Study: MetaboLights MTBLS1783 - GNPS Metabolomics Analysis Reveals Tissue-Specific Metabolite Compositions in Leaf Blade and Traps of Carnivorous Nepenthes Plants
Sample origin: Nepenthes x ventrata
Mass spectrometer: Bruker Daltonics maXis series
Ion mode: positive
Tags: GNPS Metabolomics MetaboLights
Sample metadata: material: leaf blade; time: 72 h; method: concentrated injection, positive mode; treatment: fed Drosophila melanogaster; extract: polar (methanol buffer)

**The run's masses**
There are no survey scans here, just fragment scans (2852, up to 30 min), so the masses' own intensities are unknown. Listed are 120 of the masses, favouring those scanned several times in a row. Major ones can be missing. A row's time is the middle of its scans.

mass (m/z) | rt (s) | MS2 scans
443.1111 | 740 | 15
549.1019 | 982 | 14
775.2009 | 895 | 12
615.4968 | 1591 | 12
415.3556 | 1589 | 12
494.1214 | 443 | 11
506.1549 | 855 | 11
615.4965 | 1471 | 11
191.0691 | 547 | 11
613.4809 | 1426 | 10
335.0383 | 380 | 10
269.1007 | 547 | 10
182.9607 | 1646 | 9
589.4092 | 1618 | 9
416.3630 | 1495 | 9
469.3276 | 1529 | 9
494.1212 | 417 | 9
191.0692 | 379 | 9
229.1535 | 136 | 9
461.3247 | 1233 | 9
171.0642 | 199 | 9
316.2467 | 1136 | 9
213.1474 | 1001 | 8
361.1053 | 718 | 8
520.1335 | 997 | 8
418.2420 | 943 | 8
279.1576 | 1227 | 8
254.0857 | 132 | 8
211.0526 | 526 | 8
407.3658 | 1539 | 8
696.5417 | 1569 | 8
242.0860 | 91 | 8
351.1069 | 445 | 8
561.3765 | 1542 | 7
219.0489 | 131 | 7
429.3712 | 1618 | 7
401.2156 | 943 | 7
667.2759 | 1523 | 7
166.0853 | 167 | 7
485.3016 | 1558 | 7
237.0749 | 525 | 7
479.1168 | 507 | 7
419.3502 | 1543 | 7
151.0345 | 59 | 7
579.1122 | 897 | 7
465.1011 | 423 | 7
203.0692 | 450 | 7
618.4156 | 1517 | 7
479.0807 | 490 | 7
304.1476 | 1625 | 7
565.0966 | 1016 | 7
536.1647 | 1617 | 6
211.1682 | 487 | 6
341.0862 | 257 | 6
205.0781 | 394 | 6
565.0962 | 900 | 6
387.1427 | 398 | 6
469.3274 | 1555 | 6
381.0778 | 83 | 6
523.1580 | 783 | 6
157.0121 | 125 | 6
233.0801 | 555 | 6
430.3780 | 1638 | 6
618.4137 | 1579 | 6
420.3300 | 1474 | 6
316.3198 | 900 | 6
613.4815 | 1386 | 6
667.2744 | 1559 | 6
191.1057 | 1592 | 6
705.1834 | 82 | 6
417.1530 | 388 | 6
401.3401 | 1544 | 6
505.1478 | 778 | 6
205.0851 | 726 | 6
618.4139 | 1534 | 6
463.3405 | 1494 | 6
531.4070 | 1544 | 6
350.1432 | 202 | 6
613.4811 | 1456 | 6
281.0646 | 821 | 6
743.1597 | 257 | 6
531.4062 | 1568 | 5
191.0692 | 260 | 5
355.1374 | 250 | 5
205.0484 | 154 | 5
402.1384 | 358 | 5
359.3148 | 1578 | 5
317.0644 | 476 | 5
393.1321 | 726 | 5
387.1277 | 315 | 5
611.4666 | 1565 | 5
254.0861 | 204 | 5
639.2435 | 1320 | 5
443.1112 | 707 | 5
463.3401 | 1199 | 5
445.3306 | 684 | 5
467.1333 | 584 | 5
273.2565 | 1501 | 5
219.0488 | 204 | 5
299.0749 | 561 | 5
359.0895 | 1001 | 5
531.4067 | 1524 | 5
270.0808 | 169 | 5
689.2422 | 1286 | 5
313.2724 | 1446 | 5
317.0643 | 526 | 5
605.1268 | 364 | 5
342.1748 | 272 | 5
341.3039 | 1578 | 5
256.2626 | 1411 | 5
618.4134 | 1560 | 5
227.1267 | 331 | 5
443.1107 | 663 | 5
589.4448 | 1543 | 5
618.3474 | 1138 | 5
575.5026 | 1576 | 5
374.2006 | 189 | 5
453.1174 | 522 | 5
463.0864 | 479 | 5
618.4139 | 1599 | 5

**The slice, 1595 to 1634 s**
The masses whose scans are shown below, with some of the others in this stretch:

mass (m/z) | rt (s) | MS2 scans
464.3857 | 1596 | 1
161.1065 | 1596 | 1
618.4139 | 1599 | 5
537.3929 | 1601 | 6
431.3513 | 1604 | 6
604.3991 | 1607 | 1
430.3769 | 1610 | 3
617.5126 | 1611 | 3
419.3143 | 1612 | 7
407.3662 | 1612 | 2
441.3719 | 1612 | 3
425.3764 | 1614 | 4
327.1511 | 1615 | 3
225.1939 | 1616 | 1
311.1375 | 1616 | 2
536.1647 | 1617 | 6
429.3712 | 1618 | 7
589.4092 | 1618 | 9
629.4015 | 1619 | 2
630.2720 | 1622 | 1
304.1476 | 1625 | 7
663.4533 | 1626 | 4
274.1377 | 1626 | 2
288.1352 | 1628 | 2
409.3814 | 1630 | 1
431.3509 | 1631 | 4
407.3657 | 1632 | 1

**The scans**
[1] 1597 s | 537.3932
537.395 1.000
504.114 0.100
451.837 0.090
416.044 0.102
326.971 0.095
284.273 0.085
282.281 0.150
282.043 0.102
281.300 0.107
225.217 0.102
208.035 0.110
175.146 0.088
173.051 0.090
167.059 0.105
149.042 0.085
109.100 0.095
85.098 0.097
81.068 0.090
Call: Best ion formula, uncertain: C35H53O4+. This scan alone may not settle the call.

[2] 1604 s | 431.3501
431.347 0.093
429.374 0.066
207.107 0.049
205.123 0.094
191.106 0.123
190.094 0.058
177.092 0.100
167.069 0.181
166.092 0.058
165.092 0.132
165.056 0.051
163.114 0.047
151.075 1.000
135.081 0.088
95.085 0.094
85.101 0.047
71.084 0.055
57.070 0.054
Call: Composition C28H47O3+; not identified further. This scan alone may not settle the call. Confidence 0.92.

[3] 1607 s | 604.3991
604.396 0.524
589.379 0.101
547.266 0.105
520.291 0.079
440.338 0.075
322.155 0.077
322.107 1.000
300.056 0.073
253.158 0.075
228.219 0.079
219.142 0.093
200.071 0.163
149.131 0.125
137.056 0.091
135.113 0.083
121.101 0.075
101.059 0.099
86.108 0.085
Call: By mass alone: 121.101 C9H13+. Formula: undetermined. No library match.

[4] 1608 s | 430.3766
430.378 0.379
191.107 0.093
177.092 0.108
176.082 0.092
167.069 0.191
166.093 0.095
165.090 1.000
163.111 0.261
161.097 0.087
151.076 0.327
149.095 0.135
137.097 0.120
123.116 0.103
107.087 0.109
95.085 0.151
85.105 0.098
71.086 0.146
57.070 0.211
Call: By mass alone: 151.076 C9H11O2+, 95.085 C7H11+, 71.086 C5H11+, 57.070 C4H9+. Formula: undetermined. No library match.

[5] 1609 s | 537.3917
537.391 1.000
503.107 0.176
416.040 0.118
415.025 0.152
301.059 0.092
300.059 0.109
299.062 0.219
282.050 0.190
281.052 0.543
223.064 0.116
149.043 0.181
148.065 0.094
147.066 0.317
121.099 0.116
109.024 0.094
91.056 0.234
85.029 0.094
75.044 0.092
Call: By mass alone: 85.029 C4H5O2+, 75.044 C3H7O2+. Formula: undetermined. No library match.

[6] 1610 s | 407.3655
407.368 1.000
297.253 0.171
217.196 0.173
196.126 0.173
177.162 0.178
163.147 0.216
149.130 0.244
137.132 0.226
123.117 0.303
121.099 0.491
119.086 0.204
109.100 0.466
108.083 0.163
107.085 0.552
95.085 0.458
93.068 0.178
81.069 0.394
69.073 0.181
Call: Fragment formulas: 109.100 C8H13+, 107.085 C8H11+, 95.085 C7H11+. Composition C30H47+; not identified further.

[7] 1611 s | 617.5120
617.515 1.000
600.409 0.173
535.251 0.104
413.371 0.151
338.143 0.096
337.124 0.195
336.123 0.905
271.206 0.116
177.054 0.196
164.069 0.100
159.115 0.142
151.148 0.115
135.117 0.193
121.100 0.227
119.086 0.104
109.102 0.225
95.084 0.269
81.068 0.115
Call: Fragment formulas: 121.100 C9H13+, 95.084 C7H11+. Best ion formula, uncertain: C39H69O5+.

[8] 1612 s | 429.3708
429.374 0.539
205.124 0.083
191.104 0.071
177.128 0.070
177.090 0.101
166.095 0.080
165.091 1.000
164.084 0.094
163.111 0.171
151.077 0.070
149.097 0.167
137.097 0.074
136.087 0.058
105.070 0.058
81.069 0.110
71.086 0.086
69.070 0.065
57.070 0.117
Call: Fragments: 165.091 C10H13O2+, 163.111 C11H15O+, 57.070 C4H9+. Composition C29H49O2+; not identified further. Confidence 0.99. Class: Prenol lipids.
Structure candidates, most likely first: 0.12 Cc1c(C)c2c(c(C)c1O)C=CC(C)(CCCC(C)CCCC(C)CCCC(C)C)O2 as [M+H]+ | 0.09 Tocopherylquinone, CC1=C(C)C(=O)C(CCC(C)(O)CCCC(C)CCCC(C)CCCC(C)C)=C(C)C1=O as [M+H-H2O]+ | 0.04 Cc1c(C)c2c(c(C)c1O)CCC(C)(CCCC(C)CCCC(C)CCCC(C)(C)O)O2 as [M+H-H2O]+ | 0.03 13-hydroxy-alpha-tocopherol, Cc1c(C)c2c(c(C)c1O)CCC(C)(CCCC(C)CCCC(C)CCCC(C)CO)O2 as [M+H-H2O]+ | 0.72 other

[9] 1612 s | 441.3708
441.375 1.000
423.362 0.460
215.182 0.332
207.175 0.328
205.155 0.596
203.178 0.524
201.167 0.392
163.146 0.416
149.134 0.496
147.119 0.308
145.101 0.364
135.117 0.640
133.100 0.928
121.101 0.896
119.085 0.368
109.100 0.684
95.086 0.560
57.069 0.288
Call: Fragment formulas: 133.100 C10H13+, 121.101 C9H13+. Composition C30H49O2+; not identified further. Confidence 1.00.

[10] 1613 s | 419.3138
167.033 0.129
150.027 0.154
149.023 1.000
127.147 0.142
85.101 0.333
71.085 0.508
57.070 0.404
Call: Assigned ions: 149.023 C8H5O3+, 85.101 C6H13+, 71.085 C5H11+, 57.070 C4H9+. Level 3: C26H42O4 | [M+H]+ | Diisononyl phthalate or isomer | CC(C)CCCCCCOC(=O)c1ccccc1C(=O)OCCCCCCC(C)C

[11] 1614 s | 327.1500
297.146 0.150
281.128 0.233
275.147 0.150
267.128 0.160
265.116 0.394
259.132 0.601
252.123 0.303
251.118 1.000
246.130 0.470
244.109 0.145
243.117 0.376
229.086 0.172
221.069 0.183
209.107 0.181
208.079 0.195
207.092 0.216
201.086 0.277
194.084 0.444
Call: Likely calcium adduct ion: CaC13H27N4OS+. Confidence 0.53.

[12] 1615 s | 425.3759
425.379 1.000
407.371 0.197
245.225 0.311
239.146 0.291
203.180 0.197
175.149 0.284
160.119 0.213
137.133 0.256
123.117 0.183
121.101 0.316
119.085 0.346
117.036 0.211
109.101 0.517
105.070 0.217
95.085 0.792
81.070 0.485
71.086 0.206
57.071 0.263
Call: Peaks explained: 109.101 C8H13+, 95.085 C7H11+. Composition C30H49O+; not identified further. Confidence 0.99.

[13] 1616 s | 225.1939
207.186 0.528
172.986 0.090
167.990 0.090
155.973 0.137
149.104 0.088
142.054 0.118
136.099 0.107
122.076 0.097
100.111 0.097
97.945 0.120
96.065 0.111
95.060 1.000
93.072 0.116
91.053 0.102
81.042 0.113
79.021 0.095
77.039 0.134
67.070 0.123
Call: Ion C13H25N2O+, likely [M+H]+ of C13H24N2O; structure open. This scan alone may not settle the call. Confidence 0.78.

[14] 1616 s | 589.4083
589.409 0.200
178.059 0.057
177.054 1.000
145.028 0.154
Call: Peaks explained: 177.054 C10H9O3+, 145.028 C9H5O2+. Best ion formula, uncertain: C35H57O7+. Confidence 0.80.

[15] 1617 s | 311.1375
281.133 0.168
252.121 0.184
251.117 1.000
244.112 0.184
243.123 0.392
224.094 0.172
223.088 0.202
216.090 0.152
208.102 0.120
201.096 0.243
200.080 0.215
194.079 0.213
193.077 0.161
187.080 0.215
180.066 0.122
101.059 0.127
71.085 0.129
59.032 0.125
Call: Mass differences fit C2H4O2 to 251.117. Assigned ions: 251.117 C16H15N2O+, 180.066 C9H10NO3+, 101.059 C5H9O2+, 71.085 C5H11+. Ion C18H19N2O3+, likely [M+H]+ of C18H18N2O3; structure open.

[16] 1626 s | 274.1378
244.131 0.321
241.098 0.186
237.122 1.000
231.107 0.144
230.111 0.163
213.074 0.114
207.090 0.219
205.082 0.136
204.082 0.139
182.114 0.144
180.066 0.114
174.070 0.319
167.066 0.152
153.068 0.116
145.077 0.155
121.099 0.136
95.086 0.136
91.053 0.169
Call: By mass alone: 95.086 C7H11+. Formula: undetermined. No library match.

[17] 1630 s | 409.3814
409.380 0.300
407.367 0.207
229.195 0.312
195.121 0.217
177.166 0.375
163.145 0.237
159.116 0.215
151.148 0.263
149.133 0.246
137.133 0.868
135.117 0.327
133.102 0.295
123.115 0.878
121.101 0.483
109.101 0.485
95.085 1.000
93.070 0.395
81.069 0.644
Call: Peaks explained: 137.133 C10H17+, 109.101 C8H13+, 95.085 C7H11+, 81.069 C6H9+. Composition C30H49+; not identified further. Confidence 1.00.

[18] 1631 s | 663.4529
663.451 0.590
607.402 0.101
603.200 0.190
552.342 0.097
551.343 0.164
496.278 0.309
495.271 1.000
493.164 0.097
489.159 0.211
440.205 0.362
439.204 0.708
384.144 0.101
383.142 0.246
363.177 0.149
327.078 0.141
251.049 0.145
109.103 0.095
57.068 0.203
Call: Composition C42H64O4P+; not identified further. This scan alone may not settle the call.

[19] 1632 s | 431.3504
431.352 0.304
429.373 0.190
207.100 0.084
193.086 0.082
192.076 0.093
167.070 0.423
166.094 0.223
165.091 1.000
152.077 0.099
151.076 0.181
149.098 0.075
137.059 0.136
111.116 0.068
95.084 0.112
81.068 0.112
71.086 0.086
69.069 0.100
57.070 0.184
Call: Composition C28H47O3+; not identified further. This scan alone may not settle the call. Confidence 0.96.

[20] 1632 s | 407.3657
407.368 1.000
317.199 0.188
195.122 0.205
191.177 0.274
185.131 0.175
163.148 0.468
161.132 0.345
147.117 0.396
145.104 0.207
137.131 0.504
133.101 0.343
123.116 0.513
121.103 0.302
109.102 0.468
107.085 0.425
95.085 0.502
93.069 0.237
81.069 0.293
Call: Composition C30H47+; not identified further. This scan alone may not settle the call. Confidence 0.90.
Structure candidates, most likely first: 0.21 Betulin, C=C(C)C1CCC2(CO)CCC3(C)C(CCC4C5(C)CCC(O)C(C)(C)C5CCC43C)C12 as [M+H-2H2O]+ | 0.03 Lupenone, C=C(C)C1CCC2(C)CCC3(C)C(CCC4C5(C)CCC(=O)C(C)(C)C5CCC43C)C12 as [M+H-H2O]+ | 0.76 other

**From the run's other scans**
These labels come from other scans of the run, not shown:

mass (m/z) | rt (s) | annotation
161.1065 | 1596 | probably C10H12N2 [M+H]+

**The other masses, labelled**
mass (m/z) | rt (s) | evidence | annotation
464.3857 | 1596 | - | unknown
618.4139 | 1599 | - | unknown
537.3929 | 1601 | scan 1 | tentatively C35H53O4+
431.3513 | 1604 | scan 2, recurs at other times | probably C28H47O3+ (perhaps background, or a peak's tail)
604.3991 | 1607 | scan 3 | unknown
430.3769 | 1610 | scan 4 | unknown
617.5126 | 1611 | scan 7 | tentatively C39H69O5+
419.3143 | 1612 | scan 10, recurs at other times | tentatively Diisononyl phthalate or an isomer, C26H42O4 [M+H]+, usually a lab contaminant (perhaps background, or a peak's tail)
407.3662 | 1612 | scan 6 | probably C30H47+
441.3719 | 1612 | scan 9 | C30H49O2+
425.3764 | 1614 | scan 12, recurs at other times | C30H49O+ (perhaps background, or a peak's tail)
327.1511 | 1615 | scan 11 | probably a calcium adduct ion
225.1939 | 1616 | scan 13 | probably C13H24N2O [M+H]+
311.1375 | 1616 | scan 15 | probably C18H18N2O3 [M+H]+
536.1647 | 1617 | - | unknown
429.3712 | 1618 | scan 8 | C29H49O2+
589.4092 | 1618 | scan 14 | tentatively C35H57O7+
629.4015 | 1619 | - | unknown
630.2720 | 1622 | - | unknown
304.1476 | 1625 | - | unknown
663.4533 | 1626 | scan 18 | probably C42H64O4P+
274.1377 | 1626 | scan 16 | unknown
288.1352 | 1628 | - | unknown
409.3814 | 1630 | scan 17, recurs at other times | C30H49+ (perhaps background, or a peak's tail)
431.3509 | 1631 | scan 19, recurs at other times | probably C28H47O3+ (perhaps background, or a peak's tail)
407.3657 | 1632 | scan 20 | probably C30H47+